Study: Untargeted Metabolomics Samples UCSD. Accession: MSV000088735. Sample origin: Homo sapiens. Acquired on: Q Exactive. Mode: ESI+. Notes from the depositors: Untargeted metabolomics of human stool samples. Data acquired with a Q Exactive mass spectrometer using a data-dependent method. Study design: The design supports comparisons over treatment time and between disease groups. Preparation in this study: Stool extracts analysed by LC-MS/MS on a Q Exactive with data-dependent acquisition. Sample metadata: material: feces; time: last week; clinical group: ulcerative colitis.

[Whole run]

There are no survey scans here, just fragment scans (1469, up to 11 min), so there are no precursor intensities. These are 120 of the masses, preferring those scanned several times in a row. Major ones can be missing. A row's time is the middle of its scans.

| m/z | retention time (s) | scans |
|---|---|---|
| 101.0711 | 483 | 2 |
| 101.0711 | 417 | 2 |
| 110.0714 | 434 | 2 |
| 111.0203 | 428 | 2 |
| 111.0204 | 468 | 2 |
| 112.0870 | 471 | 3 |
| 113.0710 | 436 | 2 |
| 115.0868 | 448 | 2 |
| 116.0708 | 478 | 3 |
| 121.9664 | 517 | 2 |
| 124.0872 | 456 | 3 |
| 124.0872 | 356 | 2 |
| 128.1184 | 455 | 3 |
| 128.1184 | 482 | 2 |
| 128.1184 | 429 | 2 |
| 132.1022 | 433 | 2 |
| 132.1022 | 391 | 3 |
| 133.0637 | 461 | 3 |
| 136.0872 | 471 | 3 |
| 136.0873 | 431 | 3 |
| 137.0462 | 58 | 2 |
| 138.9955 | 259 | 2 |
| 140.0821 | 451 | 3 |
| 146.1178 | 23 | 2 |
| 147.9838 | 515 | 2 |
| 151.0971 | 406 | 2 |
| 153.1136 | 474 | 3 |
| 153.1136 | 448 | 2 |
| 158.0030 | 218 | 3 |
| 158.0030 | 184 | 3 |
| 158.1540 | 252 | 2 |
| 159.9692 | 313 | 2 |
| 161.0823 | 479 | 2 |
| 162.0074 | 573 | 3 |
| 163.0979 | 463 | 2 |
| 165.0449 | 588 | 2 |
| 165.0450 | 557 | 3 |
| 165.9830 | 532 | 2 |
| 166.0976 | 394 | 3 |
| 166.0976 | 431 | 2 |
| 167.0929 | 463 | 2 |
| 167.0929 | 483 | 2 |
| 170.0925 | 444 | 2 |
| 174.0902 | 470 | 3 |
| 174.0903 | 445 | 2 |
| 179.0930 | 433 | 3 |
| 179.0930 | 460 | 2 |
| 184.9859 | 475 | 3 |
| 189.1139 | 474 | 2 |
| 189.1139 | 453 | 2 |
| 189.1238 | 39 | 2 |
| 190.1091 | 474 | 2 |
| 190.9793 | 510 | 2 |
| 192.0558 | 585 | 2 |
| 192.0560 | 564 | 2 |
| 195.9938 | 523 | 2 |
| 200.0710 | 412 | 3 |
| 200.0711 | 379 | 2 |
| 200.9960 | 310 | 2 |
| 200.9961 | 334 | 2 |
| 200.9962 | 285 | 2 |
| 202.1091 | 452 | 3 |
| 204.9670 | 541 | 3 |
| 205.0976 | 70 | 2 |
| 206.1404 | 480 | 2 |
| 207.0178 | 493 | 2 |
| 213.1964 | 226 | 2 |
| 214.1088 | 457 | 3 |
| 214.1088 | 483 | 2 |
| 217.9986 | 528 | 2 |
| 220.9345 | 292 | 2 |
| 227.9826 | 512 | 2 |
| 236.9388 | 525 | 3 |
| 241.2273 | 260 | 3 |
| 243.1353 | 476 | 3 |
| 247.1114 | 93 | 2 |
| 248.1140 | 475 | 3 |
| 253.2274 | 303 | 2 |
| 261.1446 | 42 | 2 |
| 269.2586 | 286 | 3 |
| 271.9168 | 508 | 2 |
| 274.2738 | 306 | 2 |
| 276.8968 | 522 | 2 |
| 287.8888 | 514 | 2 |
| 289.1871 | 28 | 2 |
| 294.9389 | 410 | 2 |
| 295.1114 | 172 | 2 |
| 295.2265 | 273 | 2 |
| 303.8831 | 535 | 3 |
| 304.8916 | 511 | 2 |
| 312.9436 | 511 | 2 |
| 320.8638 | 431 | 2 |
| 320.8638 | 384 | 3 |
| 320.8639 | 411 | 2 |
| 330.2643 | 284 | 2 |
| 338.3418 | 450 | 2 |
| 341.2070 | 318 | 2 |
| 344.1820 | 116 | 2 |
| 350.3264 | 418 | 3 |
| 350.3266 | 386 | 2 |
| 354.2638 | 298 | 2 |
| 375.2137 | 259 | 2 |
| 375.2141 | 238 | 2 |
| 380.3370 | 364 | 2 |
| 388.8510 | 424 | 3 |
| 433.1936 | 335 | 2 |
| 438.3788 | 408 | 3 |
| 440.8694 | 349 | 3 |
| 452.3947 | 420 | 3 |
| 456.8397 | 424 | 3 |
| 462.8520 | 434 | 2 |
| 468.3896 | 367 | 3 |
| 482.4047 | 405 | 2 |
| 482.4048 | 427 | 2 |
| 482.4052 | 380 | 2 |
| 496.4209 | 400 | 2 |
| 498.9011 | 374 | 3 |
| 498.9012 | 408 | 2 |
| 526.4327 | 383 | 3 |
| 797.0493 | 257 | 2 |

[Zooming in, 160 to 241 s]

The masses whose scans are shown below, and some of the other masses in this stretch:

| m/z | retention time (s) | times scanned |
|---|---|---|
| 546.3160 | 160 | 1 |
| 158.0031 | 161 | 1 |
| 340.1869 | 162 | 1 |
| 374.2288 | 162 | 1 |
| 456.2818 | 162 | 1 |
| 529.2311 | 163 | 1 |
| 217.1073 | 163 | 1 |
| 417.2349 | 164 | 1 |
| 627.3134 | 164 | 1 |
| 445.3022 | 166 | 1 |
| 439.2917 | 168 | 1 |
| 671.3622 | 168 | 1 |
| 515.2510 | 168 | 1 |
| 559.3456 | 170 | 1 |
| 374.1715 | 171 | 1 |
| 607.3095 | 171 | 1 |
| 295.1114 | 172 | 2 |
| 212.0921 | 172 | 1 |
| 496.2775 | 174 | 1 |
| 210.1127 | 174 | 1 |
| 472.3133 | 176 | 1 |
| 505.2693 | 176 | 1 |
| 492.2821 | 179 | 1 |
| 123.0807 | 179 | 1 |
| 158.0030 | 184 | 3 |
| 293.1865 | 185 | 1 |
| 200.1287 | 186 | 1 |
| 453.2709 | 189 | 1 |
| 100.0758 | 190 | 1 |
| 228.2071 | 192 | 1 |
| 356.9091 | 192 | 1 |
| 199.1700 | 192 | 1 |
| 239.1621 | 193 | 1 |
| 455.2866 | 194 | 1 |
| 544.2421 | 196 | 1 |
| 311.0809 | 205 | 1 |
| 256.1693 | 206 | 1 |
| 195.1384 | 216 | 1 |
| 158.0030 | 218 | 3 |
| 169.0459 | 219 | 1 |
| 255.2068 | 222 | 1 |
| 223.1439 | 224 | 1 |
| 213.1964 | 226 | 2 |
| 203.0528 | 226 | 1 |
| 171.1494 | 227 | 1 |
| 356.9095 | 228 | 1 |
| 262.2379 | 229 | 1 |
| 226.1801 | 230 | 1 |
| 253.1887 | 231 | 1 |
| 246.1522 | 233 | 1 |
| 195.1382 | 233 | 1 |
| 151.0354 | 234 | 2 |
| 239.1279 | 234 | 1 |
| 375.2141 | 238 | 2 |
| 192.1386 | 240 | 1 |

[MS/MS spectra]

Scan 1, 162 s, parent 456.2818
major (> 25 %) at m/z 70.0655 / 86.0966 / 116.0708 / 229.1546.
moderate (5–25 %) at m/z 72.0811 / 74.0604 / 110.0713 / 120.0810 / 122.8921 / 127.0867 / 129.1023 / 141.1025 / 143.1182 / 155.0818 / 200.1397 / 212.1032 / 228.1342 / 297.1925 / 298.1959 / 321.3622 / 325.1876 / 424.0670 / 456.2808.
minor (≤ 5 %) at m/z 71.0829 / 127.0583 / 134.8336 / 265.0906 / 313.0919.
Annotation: Assigned product ions: 229.1546 C11H21N2O3+, 86.0966 C5H12N+, 70.0655 C4H8N+. C21H38N5O6+; most likely C21H37N5O6 as [M+H]+. No structure assigned. Confidence 0.96. Likely class: Polypeptides.

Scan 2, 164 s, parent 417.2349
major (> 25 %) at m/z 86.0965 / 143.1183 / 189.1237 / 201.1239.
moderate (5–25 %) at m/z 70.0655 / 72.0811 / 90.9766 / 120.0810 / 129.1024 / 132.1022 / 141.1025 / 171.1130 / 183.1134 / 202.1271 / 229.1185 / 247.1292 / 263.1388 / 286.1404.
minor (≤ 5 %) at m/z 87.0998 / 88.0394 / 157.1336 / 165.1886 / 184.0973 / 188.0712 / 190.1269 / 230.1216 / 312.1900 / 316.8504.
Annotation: C18H33N4O7+; most likely C18H32N4O7 as [M+H]+. No structure assigned. Confidence 0.96. Likely class: Polypeptides.

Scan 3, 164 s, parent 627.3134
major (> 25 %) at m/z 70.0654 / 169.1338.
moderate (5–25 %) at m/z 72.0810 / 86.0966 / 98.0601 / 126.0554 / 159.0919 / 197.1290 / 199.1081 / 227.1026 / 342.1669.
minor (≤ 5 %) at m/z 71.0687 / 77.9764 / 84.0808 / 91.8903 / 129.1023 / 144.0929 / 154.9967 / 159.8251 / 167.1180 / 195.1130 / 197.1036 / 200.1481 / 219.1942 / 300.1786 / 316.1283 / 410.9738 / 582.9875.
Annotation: Assigned ions: 169.1338 C9H17N2O+, 70.0654 C4H8N+. C31H43N6O8+; most likely C31H42N6O8 as [M+H]+. No structure assigned. Confidence 0.95.
Possible structures for C31H42N6O8 [M+H]+ (probability): 0.21 CC(C)C(N)C(=O)N1CCCC1C(=O)N1CCCC1C(=O)NC(CCC(=O)O)C(=O)NC(Cc1c[nH]c2ccccc12)C(=O)O (in silico); 0.79 not listed

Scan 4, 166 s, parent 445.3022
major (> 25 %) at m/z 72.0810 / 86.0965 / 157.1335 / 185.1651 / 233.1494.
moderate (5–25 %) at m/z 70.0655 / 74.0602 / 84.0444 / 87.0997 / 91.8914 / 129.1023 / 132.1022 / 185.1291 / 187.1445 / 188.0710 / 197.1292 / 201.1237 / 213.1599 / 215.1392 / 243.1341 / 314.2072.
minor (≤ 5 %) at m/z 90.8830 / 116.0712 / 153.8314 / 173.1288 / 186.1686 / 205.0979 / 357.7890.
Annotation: Fragment formulas: 233.1494 C10H21N2O4+, 185.1651 C10H21N2O+, 86.0965 C5H12N+, 72.0810 C4H10N+. C21H41N4O6+; most likely C21H40N4O6 as [M+H]+. No structure assigned. Confidence 0.94.

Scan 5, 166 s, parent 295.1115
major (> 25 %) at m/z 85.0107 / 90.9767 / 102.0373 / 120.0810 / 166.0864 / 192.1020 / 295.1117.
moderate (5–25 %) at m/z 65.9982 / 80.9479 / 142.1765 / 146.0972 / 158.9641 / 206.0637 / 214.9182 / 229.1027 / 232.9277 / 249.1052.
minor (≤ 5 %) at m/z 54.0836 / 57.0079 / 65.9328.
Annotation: C14H19N2O3S+; most likely C14H18N2O3S as [M+H]+. No structure assigned. Confidence 0.89. Likely class: Carboxylic acids and derivatives.
Possible structures for C14H18N2O3S [M+H]+ (probability): 0.20 CC1NC(C(=O)NC(Cc2ccccc2)C(=O)O)CS1; 0.80 not listed

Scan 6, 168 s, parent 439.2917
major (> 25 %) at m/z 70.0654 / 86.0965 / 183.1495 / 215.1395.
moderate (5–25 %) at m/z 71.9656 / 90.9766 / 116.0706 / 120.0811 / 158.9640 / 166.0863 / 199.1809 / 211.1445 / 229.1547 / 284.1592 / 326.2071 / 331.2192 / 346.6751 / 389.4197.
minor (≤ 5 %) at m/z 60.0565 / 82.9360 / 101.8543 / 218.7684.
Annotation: C22H39N4O5+; most likely C22H38N4O5 as [M+H]+. No structure assigned. Confidence 0.94. Likely class: Polypeptides.
Possible structures for C22H38N4O5 [M+H]+ (probability): 0.04 CC(C)CC(N)C(=O)N1CCCC1C(=O)N1CCCC1C(=O)NC(CC(C)C)C(=O)O; 0.04 CCC(C)C(NC(=O)C1CCCN1C(=O)C1CCCN1C(=O)C(N)CC(C)C)C(=O)O (in silico); 0.03 CCC(C)C(N)C(=O)N1CCCC1C(=O)N1CCCC1C(=O)NC(C(=O)O)C(C)CC (in silico); 0.03 CCC(C)C(N)C(=O)N1CCCC1C(=O)N1CCCC1C(=O)NC(CC(C)C)C(=O)O (in silico); 0.86 not listed

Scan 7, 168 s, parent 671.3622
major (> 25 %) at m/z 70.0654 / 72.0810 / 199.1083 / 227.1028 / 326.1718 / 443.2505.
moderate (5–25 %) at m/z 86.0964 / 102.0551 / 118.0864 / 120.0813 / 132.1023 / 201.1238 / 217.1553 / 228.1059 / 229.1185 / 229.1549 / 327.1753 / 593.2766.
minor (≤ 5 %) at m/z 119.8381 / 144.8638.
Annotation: C30H51N6O11+; most likely C30H50N6O11 as [M+H]+. No structure assigned. Confidence 0.92. Likely class: Polypeptides.

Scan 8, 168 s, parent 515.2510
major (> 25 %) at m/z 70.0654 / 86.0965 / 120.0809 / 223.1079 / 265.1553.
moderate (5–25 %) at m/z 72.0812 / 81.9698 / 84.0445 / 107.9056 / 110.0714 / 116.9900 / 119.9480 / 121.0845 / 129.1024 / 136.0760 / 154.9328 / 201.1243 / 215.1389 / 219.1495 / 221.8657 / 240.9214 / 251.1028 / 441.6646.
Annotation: C26H35N4O7+; most likely C26H34N4O7 as [M+H]+. No structure assigned. Confidence 0.96. Likely class: Polypeptides.
Possible structures for C26H34N4O7 [M+H]+ (probability): 0.07 CC(C)C(NC(=O)C(Cc1ccccc1)NC(=O)C(CO)NC(=O)C(N)Cc1ccc(O)cc1)C(=O)O (in silico); 0.05 CC(C)C(NC(=O)C(Cc1ccccc1)NC(=O)C(Cc1ccc(O)cc1)NC(=O)C(N)CO)C(=O)O (in silico); 0.88 not listed

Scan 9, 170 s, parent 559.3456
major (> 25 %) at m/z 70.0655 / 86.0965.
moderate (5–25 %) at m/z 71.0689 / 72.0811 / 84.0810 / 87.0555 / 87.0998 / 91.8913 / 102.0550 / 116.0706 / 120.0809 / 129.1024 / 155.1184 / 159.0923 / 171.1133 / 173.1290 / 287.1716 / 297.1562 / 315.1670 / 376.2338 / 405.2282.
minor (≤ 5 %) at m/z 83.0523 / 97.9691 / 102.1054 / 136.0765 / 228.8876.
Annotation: Tentative composition C25H47N6O8+. Another ion of the same compound would help confirm this. Confidence 0.62.

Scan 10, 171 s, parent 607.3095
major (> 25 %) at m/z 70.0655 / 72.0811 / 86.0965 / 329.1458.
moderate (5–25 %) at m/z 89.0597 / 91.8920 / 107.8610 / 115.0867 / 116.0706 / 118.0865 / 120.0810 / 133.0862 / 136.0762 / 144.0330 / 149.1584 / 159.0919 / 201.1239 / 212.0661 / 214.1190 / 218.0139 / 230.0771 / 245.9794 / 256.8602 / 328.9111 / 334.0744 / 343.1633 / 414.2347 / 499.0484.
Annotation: Tentative composition C28H43N6O9+. Confidence 0.72.

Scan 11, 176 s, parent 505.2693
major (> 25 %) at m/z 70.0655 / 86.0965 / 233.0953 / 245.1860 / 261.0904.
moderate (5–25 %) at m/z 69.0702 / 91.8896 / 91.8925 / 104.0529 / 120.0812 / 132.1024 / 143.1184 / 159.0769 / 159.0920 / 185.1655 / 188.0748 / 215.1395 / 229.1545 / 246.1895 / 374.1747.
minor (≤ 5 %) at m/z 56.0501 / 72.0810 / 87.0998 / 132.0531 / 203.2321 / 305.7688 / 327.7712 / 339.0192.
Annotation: Tentative composition C22H41N4O7S+. Confidence 0.85.

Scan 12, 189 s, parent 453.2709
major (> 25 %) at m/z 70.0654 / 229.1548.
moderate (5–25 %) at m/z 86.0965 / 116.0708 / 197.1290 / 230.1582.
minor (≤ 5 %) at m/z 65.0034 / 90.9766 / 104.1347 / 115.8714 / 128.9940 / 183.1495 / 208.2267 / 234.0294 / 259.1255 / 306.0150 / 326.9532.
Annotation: C22H37N4O6+; most likely C22H36N4O6 as [M+H]+. No structure assigned. Confidence 0.84.

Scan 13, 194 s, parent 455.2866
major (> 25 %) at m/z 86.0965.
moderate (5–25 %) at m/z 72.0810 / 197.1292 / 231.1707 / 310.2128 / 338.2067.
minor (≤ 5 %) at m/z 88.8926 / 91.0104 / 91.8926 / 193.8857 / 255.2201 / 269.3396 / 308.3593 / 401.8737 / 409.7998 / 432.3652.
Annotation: Peaks explained: 338.2067 C17H28N3O4+, 310.2128 C16H28N3O3+, 231.1707 C11H23N2O3+, 197.1292 C10H17N2O2+, 86.0965 C5H12N+, 72.0810 C4H10N+. C22H39N4O6+; most likely C22H38N4O6 as [M+H]+. No structure assigned. Confidence 0.82.

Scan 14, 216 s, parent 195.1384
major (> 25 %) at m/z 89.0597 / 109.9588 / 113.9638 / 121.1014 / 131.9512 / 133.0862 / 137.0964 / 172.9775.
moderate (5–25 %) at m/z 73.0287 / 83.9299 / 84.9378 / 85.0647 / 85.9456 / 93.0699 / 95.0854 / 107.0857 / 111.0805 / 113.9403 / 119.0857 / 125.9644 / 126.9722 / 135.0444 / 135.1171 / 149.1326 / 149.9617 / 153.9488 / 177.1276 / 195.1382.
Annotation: Fragments: 149.1326 C11H17+, 137.0964 C9H13O+, 121.1014 C9H13+. C12H19O2+; most likely C12H18O2 as [M+H]+. No structure assigned. Confidence 0.90.

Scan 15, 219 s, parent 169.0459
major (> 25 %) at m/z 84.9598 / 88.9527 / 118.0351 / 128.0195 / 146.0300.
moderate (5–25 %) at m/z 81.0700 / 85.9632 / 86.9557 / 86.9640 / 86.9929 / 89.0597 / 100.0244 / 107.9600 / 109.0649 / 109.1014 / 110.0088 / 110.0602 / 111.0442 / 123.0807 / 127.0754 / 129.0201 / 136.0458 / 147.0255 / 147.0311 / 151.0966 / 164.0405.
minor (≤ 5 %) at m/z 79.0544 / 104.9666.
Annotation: Small ions: 89.0597 C4H9O2+. Often a marker: 89.0597 (polyethylene glycol unit); isomers are possible.

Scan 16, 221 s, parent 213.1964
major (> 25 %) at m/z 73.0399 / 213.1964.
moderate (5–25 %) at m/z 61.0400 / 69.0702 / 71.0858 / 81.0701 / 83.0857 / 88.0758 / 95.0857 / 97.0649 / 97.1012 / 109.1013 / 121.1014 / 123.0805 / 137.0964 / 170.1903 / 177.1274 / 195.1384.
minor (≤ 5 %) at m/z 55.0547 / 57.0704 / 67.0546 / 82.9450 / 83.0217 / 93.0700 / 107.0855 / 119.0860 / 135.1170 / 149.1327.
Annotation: C12H25N2O+; most likely C12H24N2O as [M+H]+. No structure assigned. Confidence 0.83.

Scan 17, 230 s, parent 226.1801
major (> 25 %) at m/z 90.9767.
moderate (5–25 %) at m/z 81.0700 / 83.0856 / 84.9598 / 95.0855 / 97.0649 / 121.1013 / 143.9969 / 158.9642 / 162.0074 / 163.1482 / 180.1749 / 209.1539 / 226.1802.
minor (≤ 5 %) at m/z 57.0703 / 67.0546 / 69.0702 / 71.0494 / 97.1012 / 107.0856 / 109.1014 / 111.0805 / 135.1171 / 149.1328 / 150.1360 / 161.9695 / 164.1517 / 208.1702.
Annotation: Tentative composition C13H24NO2+. Some main peaks are unassigned, so the spectrum may be mixed.

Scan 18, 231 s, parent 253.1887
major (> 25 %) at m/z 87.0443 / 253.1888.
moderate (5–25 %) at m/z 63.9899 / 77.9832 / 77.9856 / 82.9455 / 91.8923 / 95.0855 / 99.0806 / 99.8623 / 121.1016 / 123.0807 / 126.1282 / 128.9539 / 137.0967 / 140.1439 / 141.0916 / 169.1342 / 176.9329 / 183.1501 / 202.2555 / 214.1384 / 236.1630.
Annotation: Losses from the precursor: NH3 to 236.1630. Small ions: 140.1439 C9H18N+, 126.1282 C8H16N+, 99.0806 C6H11O+, 87.0443 C4H7O2+.

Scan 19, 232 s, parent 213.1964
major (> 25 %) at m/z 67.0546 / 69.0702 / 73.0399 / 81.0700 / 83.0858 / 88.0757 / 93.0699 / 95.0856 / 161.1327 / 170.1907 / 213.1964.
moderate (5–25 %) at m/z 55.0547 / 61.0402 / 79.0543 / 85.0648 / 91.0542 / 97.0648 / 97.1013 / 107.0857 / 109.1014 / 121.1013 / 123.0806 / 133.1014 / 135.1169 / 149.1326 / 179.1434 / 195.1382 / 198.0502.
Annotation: Assigned ions: 95.0856 C7H11+, 81.0700 C6H9+, 73.0399 C2H5N2O+. C12H25N2O+; most likely C12H24N2O as [M+H]+. No structure assigned. Confidence 0.77.
Possible structures for C12H24N2O [M+H]+ (probability): 0.20 C=CCCCCCCCCCNC(N)=O (in silico); 0.80 not listed

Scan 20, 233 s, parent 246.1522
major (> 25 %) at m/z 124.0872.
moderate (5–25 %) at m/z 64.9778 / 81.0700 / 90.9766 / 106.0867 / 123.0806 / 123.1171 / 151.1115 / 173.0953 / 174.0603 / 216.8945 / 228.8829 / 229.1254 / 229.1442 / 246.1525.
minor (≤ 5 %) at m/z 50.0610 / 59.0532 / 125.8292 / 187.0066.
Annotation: The ion is C12H24NO2S+. This scan alone may not settle the call.

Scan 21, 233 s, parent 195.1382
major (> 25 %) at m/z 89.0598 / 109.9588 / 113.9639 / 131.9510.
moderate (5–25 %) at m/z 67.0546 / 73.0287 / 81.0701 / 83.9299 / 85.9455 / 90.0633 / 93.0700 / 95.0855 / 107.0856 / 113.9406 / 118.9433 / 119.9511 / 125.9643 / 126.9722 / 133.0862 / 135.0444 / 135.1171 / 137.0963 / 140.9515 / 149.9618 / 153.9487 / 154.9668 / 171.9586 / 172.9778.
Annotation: Fragment formulas: 137.0963 C9H13O+, 135.1171 C10H15+, 95.0855 C7H11+, 93.0700 C7H9+, 81.0701 C6H9+, 73.0287 C3H5O2+. C12H19O2+; most likely C12H18O2 as [M+H]+. No structure assigned. Some main peaks are unassigned, so the spectrum may be mixed.

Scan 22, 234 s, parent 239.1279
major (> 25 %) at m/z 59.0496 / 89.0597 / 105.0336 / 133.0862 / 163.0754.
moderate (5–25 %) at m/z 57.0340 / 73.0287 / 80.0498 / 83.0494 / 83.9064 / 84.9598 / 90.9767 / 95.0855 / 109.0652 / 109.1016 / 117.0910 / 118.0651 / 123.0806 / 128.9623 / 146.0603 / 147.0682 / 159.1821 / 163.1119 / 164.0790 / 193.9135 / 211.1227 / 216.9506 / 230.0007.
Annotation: Formula candidates: C13H19O4+ 0.48. Small ions: 133.0862 C6H13O3+, 123.0806 C8H11O+, 89.0597 C4H9O2+, 59.0496 C3H7O+, 57.0340 C3H5O+. Often a marker: 133.0862 (polyethylene glycol unit), 89.0597 (polyethylene glycol unit); isomers are possible.

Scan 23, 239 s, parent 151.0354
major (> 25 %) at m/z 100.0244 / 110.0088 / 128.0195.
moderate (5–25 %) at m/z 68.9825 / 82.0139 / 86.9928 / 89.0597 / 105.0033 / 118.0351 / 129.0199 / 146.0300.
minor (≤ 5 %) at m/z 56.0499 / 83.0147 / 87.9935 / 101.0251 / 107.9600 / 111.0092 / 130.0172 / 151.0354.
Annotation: Likely magnesium adduct ion: MgC5H7N2O2+. Confidence 0.79.

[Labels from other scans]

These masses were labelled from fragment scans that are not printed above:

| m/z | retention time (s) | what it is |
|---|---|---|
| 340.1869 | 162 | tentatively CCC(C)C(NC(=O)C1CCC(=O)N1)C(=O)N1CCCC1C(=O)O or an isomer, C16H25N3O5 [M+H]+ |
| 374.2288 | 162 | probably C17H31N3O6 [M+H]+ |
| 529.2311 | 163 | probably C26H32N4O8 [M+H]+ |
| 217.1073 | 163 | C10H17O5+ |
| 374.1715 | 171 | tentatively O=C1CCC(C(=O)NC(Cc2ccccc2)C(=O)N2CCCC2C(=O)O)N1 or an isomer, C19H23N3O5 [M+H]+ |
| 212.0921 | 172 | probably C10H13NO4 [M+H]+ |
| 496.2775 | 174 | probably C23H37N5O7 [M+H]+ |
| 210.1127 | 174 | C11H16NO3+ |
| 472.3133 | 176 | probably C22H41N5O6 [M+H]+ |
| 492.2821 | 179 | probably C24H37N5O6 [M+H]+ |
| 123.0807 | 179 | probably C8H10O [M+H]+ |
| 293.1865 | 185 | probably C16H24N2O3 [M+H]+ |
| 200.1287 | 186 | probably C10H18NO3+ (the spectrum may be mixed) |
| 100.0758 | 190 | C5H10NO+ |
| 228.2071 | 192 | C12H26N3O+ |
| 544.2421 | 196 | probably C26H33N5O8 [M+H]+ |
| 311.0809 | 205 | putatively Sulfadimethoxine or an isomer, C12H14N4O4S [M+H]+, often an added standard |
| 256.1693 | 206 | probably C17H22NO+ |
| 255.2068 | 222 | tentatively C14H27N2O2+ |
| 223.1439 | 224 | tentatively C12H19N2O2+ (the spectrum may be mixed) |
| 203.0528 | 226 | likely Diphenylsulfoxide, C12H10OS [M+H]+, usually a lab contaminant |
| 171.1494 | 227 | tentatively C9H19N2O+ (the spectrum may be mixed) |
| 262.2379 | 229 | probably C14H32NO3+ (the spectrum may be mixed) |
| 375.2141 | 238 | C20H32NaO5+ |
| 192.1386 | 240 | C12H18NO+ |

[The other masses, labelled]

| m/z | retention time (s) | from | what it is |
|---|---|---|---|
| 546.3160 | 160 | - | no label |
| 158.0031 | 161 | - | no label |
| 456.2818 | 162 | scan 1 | probably C21H37N5O6 [M+H]+ |
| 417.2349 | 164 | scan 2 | probably C18H32N4O7 [M+H]+ |
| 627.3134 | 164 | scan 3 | probably C31H42N6O8 [M+H]+ |
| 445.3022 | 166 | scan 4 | probably C21H40N4O6 [M+H]+ |
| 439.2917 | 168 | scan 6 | probably C22H38N4O5 [M+H]+ |
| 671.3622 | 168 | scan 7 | probably C30H50N6O11 [M+H]+ |
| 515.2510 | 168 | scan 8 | probably C26H34N4O7 [M+H]+ |
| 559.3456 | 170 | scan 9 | tentatively C25H47N6O8+ |
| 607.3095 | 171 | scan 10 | tentatively C28H43N6O9+ |
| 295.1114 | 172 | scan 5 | probably C14H18N2O3S [M+H]+ |
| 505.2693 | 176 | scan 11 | tentatively C22H41N4O7S+ |
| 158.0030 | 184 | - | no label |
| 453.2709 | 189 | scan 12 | probably C22H36N4O6 [M+H]+ |
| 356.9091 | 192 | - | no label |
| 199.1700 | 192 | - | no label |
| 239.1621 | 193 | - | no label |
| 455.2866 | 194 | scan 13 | probably C22H38N4O6 [M+H]+ |
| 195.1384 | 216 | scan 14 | probably C12H18O2 [M+H]+ |
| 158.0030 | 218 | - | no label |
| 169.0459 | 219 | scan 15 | no label |
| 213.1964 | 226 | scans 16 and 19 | probably C12H24N2O [M+H]+ |
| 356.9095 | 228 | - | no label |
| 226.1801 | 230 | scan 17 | tentatively C13H24NO2+ (the spectrum may be mixed) |
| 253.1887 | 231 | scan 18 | no label |
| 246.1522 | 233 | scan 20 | probably C12H24NO2S+ |
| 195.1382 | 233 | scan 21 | probably C12H18O2 [M+H]+ (the spectrum may be mixed) |
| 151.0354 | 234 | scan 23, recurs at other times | probably a magnesium adduct ion (perhaps background, or a peak's tail) |
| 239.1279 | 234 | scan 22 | no label |